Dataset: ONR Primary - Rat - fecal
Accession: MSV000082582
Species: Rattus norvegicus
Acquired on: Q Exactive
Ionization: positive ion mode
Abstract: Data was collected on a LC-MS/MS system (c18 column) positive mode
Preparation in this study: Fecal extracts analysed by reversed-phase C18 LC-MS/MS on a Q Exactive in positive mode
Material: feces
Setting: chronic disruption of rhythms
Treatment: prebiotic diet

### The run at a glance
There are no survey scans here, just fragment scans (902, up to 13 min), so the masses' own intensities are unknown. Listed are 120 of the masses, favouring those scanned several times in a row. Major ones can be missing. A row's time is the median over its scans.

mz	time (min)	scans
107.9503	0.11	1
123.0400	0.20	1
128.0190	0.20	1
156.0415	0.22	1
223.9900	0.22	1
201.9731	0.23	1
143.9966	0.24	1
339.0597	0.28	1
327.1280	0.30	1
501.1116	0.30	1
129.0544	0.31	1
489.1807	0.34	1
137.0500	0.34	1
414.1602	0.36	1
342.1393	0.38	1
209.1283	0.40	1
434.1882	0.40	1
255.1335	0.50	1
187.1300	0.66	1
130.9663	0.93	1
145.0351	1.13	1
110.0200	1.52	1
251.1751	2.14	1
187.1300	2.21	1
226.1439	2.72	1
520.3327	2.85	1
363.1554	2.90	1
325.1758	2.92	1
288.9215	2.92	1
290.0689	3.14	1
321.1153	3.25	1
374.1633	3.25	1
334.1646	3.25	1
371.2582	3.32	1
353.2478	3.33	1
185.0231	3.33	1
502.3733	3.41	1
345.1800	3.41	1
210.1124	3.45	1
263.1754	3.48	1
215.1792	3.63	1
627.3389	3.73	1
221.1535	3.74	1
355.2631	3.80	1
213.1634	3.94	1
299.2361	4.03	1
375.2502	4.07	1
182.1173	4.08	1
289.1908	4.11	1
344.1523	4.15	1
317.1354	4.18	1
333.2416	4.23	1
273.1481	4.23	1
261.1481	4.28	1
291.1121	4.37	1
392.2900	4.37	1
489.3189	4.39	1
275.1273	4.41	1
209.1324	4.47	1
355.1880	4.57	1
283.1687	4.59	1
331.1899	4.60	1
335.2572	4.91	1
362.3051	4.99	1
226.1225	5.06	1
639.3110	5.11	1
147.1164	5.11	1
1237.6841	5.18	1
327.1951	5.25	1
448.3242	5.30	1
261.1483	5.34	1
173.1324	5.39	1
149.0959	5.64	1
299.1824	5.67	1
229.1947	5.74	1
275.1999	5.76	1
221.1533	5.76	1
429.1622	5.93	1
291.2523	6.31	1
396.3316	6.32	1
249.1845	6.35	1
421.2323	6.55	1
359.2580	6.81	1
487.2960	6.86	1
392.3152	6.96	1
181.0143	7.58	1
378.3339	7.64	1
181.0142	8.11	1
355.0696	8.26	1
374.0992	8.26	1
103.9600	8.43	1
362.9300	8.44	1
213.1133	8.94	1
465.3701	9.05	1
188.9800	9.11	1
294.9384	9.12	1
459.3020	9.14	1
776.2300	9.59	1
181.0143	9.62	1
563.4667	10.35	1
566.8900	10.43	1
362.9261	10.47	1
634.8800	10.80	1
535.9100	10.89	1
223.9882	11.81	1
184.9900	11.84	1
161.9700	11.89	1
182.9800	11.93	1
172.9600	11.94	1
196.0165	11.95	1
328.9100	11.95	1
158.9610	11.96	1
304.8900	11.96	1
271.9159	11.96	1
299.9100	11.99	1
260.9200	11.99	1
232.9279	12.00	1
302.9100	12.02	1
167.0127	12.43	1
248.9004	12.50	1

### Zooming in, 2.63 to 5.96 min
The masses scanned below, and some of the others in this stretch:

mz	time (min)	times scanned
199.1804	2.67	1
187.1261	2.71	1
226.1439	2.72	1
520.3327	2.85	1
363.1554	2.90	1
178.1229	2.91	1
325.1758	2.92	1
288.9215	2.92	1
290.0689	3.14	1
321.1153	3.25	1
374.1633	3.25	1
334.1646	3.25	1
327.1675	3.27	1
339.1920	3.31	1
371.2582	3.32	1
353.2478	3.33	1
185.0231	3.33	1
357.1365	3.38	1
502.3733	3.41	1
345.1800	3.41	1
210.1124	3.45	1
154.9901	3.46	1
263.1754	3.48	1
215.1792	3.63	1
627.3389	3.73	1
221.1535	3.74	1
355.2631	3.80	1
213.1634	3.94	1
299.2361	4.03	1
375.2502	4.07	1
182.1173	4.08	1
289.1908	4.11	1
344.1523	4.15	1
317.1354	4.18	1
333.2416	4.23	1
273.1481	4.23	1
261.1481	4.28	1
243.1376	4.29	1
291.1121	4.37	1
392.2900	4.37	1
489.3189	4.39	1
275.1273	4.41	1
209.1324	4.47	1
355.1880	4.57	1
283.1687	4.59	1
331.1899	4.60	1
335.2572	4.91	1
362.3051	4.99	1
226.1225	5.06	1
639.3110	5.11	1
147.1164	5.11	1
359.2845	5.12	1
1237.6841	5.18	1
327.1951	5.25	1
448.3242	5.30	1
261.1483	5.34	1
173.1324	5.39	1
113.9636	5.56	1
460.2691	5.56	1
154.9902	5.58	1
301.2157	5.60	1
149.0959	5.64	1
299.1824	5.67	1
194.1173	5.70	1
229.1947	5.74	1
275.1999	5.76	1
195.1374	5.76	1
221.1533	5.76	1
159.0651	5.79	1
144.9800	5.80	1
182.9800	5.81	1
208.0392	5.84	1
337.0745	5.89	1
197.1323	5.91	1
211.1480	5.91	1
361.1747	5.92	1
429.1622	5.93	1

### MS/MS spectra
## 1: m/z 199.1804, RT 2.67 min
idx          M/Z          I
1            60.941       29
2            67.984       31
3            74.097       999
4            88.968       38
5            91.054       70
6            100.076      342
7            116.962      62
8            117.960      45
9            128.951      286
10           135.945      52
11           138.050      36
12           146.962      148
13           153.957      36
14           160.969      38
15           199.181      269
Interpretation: Likely formula C11H22N2O ([M+H]+, ion C11H23N2O+). Confidence 0.97.
Structure candidates for C11H22N2O [M+H]+, most likely first:
- 3-cyclohexyl-1,1-diethylurea, CCN(CC)C(=O)NC1CCCCC1: 0.18
- something else: 0.82
Peak formulas, by exact mass:
- 74.097 C4H12N+
- 91.054 C7H7+
- 100.076 C5H10NO+ loss of C6H13N
- 199.181 precursor

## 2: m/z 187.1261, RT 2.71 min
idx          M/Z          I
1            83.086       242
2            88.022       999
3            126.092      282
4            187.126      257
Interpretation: Likely formula C9H18N2S ([M+H]+, ion C9H19N2S+). Confidence 0.90.
Structure candidates for C9H18N2S [M+H]+, most likely first:
- 3-cyclohexyl-1,1-dimethylthiourea, CN(C)C(=S)NC1CCCCC1: 0.08
- 3-butyl-2,3,6,7-tetrahydro-1,4-thiazepin-5-amine, CCCCC1CSCCC(N)=N1: 0.06
- CSCC(N)=NC1CCCCC1 (in silico): 0.04
- something else: 0.82
Peak formulas, by exact mass:
- 83.086 C6H11+
- 88.022 C3H6NS+ loss of C6H13N
- 187.126 precursor

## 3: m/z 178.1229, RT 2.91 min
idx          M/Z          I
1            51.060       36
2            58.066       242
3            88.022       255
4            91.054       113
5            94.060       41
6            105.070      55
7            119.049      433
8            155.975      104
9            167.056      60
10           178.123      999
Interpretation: Ion formula C11H16NO+; adduct and structure open. Confidence 1.00.
Structure candidates for C11H16NO [M]+, most likely first:
- trimethyl(phenacyl)azanium, C[N+](C)(C)CC(=O)c1ccccc1: 0.23
- (3-formylphenyl)methyl-trimethylazanium, C[N+](C)(C)Cc1cccc(C=O)c1: 0.18
- (2-formylphenyl)methyl-trimethylazanium, C[N+](C)(C)Cc1ccccc1C=O: 0.17
- (4-formylphenyl)methyl-trimethylazanium, C[N+](C)(C)Cc1ccc(C=O)cc1: 0.04
- something else: 0.38
Peak formulas, by exact mass:
- 58.066 C3H8N+
- 91.054 C7H7+ loss of C4H9NO
- 105.070 C8H9+ loss of C3H7NO
- 119.049 C8H7O+ loss of C3H9N
- 178.123 precursor

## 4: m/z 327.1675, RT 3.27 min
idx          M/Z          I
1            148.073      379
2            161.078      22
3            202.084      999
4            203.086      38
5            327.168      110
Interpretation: Best ion formula, uncertain: C17H24N2NaO3+. Confidence 0.69.
Peak formulas, by exact mass:
- 148.073 C7H11NNaO+
- 202.084 C10H13NNaO2+
- 327.168 precursor

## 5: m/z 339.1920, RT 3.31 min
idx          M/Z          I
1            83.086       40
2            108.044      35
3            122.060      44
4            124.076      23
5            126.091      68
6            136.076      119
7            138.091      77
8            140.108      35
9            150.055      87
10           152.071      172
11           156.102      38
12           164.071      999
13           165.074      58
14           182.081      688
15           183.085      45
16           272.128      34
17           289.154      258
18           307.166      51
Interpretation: Best ion formula, uncertain: C20H28NaO3+. Another ion of the same compound would help confirm this. Much of the strong signal is not assigned to this ion.

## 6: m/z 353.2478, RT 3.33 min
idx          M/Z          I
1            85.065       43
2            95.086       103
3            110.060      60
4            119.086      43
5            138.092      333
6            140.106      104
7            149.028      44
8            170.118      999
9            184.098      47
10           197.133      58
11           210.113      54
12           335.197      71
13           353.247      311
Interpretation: Best ion formula, uncertain: C24H33O2+. Another ion of the same compound would help confirm this. Much of the strong signal is not assigned to this ion.

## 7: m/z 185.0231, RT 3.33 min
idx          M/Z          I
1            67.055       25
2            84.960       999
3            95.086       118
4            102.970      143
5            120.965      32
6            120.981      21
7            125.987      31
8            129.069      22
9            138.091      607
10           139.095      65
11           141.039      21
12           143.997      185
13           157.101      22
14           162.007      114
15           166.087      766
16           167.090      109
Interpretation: Formula: undetermined. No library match.

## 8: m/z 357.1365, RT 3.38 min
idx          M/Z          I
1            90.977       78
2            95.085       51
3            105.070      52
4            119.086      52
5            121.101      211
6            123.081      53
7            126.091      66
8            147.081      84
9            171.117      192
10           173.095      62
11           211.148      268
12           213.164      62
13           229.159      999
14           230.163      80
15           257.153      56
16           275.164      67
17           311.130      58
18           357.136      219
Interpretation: Likely formula C17H24O6S ([M+H]+, ion C17H25O6S+). Confidence 0.70.
Peak formulas, by exact mass:
- 95.085 C7H11+
- 105.070 C8H9+
- 119.086 C9H11+
- 121.101 C9H13+
- 123.081 C8H11O+
- 147.081 C10H11O+
- 171.117 C13H15+
- 211.148 C16H19+
- 213.164 C16H21+
- 229.159 C16H21O+
- 257.153 C17H21O2+
- 275.164 C17H23O3+ loss of H2O3S
- 357.136 precursor

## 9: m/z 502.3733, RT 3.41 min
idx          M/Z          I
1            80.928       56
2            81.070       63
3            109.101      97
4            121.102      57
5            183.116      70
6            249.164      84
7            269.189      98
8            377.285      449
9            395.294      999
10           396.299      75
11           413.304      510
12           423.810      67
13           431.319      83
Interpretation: Likely formula C27H48O7 ([M+NH4]+, ion C27H52NO7+). Much of the strong signal is not assigned to this ion.

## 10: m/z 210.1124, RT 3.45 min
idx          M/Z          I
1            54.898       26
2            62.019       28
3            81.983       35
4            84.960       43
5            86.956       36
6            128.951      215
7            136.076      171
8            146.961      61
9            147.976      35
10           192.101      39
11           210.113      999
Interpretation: Ion formula C11H16NO3+; adduct and structure open. This scan alone may not settle the call.

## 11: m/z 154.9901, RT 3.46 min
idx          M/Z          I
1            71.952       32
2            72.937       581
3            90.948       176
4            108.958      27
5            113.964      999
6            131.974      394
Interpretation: Likely inorganic or metal-containing ion. Confidence 0.80.

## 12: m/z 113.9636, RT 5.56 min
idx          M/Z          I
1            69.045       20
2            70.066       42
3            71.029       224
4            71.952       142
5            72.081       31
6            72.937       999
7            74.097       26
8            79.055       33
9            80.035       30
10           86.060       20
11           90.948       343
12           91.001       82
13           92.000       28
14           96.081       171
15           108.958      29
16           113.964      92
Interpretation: Likely iron adduct ion: FeC2H4NO+. Confidence 0.97.

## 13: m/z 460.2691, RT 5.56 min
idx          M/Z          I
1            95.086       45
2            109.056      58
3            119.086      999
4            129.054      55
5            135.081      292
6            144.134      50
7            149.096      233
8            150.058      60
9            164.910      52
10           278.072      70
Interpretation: Best ion formula, uncertain: C26H38NO6+. Confidence 0.75.
Peak formulas, by exact mass:
- 95.086 C7H11+
- 119.086 C9H11+
- 129.054 C6H9O3+
- 135.081 C9H11O+
- 149.096 C10H13O+

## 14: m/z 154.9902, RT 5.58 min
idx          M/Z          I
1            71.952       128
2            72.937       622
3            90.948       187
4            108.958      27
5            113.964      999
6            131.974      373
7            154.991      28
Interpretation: Likely inorganic or metal-containing ion. Confidence 0.80.

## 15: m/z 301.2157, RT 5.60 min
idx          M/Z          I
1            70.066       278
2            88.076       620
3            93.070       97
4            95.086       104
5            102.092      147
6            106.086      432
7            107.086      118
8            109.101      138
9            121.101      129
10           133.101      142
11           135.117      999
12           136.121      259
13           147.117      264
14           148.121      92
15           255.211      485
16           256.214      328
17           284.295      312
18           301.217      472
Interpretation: Neutral losses: CH2O2 to 255.211. Low-mass fragments fit 147.117 C11H15+, 135.117 C10H15+, 133.101 C10H13+, 121.101 C9H13+, 109.101 C8H13+, 107.086 C8H11+, 95.086 C7H11+, 93.070 C7H9+, 88.076 C4H10NO+, 70.066 C4H8N+. Formula: undetermined. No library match.

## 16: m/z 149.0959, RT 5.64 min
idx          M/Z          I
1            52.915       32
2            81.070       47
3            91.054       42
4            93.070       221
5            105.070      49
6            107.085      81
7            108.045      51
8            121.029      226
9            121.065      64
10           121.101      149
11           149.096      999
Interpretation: Ion formula C10H13O+; adduct and structure open. Confidence 1.00.
Structure candidates for C10H12O [M+H]+, most likely first:
- Mesitaldehyde, Cc1cc(C)c(C=O)c(C)c1: 0.09
- Cuminaldehyde, CC(C)c1ccc(C=O)cc1: 0.03
- 2,4,5-trimethylbenzaldehyde, Cc1cc(C)c(C=O)cc1C: 0.03
- something else: 0.85
Peak formulas, by exact mass:
- 81.070 C6H9+ loss of C4H4O
- 91.054 C7H7+ loss of C3H6O
- 93.070 C7H9+ loss of C3H4O
- 105.070 C8H9+ loss of C2H4O
- 107.085 C8H11+ loss of C2H2O
- 121.065 C8H9O+ loss of C2H4
- 121.101 C9H13+ loss of CO
- 149.096 precursor

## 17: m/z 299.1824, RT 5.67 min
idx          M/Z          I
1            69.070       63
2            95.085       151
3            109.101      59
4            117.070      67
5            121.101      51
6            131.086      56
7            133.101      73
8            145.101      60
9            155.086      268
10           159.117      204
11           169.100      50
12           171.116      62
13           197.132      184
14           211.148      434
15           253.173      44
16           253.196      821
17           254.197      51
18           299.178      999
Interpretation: Low-mass fragments fit 171.116 C13H15+, 159.117 C12H15+, 155.086 C12H11+, 145.101 C11H13+, 133.101 C10H13+, 131.086 C10H11+, 121.101 C9H13+, 117.070 C9H9+, 109.101 C8H13+, 95.085 C7H11+, 69.070 C5H9+. Formula: undetermined. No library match.

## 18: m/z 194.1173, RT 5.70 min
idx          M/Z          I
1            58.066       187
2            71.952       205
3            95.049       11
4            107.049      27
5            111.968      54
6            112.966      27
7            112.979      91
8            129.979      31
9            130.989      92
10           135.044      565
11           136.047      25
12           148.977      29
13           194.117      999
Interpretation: Likely formula C11H16NO2 ([M]+, ion C11H16NO2+). Confidence 0.81.
Structure candidates for C11H16NO2 [M]+, most likely first:
- (4-carboxyphenyl)methyl-trimethylazanium, C[N+](C)(C)Cc1ccc(C(=O)O)cc1: 0.48
- (3-carboxyphenyl)methyl-trimethylazanium, C[N+](C)(C)Cc1cccc(C(=O)O)c1: 0.03
- something else: 0.49
Peak formulas, by exact mass:
- 58.066 C3H8N+
- 107.049 C7H7O+ loss of C4H9NO
- 135.044 C8H7O2+ loss of C3H9N
- 194.117 precursor

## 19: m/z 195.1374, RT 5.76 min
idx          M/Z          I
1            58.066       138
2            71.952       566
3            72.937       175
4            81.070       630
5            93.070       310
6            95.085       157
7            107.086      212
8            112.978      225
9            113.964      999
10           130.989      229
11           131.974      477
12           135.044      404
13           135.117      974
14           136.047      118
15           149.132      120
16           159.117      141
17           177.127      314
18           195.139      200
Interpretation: Likely formula C12H18O2 ([M+H]+, ion C12H19O2+).

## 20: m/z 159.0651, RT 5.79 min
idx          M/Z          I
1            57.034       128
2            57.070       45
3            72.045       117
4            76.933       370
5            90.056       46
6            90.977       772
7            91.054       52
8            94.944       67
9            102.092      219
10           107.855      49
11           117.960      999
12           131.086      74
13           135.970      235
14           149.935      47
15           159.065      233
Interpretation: Likely inorganic or metal-containing ion. Confidence 0.80.

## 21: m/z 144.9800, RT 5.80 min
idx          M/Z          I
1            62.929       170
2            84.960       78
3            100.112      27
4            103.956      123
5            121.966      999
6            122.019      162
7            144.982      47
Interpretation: Likely inorganic or metal-containing ion. Confidence 0.80.

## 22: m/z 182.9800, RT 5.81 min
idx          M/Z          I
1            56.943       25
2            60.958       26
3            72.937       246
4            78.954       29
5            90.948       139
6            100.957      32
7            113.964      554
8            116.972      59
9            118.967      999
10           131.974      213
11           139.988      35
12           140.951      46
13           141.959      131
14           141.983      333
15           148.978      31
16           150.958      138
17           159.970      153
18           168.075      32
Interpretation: Likely inorganic or metal-containing ion. Confidence 0.80.

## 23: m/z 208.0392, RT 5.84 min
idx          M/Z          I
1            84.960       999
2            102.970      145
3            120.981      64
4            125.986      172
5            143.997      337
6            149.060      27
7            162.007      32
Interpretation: Likely calcium adduct ion: CaC7H10N3O2+. Confidence 0.80.

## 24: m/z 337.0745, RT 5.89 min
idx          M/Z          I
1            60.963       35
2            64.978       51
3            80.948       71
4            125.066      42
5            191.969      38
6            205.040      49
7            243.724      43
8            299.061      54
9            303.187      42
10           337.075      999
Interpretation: Likely siloxane background ion. This scan alone may not settle the call. Confidence 0.93.

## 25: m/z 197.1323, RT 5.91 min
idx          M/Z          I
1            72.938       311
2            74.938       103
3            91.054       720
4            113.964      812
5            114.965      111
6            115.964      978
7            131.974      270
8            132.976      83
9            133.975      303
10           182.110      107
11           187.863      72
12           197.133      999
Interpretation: Best ion formula, uncertain: C15H17+. This scan alone may not settle the call. Much of the strong signal is not assigned to this ion.

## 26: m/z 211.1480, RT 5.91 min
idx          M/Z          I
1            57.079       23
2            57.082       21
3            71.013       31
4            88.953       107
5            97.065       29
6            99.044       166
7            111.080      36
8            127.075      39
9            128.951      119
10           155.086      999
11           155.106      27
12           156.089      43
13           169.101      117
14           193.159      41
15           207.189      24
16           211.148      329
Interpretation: Ion formula C16H19+; adduct and structure open. This scan alone may not settle the call. Confidence 0.96.
Peak formulas, by exact mass:
- 155.086 C12H11+ loss of C4H8
- 169.101 C13H13+ loss of C3H6
- 211.148 precursor

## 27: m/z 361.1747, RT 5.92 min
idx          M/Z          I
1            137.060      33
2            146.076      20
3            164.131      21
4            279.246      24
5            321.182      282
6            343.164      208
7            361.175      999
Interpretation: Neutral losses: H2O to 343.164. Ranked ion formulas (unconfirmed): C19H25N2O5+, score 0.87; C15H31NaO6P+, score 0.13. Top candidate: [M+H]+ of C19H24N2O5. Under C19H25N2O5+: assigned ions: 343.164 C19H23N2O4+, 137.060 C8H9O2+. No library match.

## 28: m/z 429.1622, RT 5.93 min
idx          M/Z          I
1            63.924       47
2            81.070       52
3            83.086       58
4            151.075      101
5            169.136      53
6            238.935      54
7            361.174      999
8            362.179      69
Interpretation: Low-mass fragments fit 83.086 C6H11+, 81.070 C6H9+. Ranked ion formulas (unconfirmed): C26H25N2O2S+, score 0.22. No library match.

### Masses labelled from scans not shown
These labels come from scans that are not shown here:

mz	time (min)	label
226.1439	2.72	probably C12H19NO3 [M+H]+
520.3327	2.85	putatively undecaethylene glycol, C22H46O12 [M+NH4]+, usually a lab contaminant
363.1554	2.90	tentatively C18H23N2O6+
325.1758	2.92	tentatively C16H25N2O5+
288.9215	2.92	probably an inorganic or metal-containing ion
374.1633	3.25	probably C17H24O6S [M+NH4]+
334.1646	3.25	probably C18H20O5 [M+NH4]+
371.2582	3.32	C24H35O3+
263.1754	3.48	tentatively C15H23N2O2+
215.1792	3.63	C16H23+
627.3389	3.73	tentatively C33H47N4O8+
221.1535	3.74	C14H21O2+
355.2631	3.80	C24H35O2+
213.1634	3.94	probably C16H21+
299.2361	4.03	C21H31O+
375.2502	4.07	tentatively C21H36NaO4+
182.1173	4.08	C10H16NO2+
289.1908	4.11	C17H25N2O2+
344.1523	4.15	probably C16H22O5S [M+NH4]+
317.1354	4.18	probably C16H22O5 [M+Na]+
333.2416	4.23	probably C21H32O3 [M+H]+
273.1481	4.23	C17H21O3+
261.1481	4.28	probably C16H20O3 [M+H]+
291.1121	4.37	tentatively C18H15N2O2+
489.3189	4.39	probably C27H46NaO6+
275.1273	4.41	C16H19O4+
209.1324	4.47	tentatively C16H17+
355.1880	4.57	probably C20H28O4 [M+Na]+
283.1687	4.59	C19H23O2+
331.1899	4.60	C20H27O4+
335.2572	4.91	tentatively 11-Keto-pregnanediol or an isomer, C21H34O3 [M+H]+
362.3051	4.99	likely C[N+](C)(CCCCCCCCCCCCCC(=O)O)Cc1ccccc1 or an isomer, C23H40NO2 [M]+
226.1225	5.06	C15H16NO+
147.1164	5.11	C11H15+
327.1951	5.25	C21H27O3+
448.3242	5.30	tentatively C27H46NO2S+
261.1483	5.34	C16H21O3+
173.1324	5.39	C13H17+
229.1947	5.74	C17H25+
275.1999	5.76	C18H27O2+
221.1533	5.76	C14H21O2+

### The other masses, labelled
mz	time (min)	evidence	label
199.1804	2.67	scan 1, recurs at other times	probably C11H22N2O [M+H]+ (perhaps background, or a peak's tail)
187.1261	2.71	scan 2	probably C9H18N2S [M+H]+
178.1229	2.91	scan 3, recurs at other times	C11H16NO+ (perhaps background, or a peak's tail)
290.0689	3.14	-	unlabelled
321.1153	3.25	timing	probably [M+H-2H2O]+ of the molecule that gives 374.1633 (C17H24O6S)
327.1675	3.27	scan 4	tentatively C17H24N2NaO3+
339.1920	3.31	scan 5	tentatively C20H28NaO3+ (the spectrum may be mixed)
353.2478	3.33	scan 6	tentatively C24H33O2+ (the spectrum may be mixed)
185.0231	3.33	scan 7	unlabelled
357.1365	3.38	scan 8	probably C17H24O6S [M+H]+
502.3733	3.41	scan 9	probably C27H48O7 [M+NH4]+ (the spectrum may be mixed)
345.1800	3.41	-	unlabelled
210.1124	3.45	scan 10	probably C11H16NO3+
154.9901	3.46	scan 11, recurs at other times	probably an inorganic or metal-containing ion (perhaps background, or a peak's tail)
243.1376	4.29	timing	probably [M+H-H2O]+ of the molecule that gives 261.1481 (C16H20O3)
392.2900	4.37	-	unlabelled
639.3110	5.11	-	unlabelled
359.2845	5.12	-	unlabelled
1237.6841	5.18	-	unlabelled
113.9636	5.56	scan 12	probably an iron adduct ion
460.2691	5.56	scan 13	tentatively C26H38NO6+
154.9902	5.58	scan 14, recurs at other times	probably an inorganic or metal-containing ion (perhaps background, or a peak's tail)
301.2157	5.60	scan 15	unlabelled
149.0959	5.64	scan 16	C10H13O+
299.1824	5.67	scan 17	unlabelled
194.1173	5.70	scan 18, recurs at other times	probably C11H16NO2 [M]+ (perhaps background, or a peak's tail)
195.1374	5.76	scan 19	probably C12H18O2 [M+H]+
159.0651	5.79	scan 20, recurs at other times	probably an inorganic or metal-containing ion (perhaps background, or a peak's tail)
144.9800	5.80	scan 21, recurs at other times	probably an inorganic or metal-containing ion (perhaps background, or a peak's tail)
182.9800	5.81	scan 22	probably an inorganic or metal-containing ion
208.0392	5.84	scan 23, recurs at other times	probably a calcium adduct ion (perhaps background, or a peak's tail)
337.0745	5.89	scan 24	probably a siloxane background ion
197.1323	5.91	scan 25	tentatively C15H17+ (the spectrum may be mixed)
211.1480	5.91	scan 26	probably C16H19+
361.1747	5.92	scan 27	unlabelled
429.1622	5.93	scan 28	unlabelled

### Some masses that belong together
- At 3.25 min, 2 masses probably come from one molecule, C17H24O6S: 374.1633 [M+NH4]+ and 321.1153 [M+H-2H2O]+.
- At 4.28 min, 2 masses probably come from one molecule, C16H20O3: 261.1481 [M+H]+ and 243.1376 [M+H-H2O]+.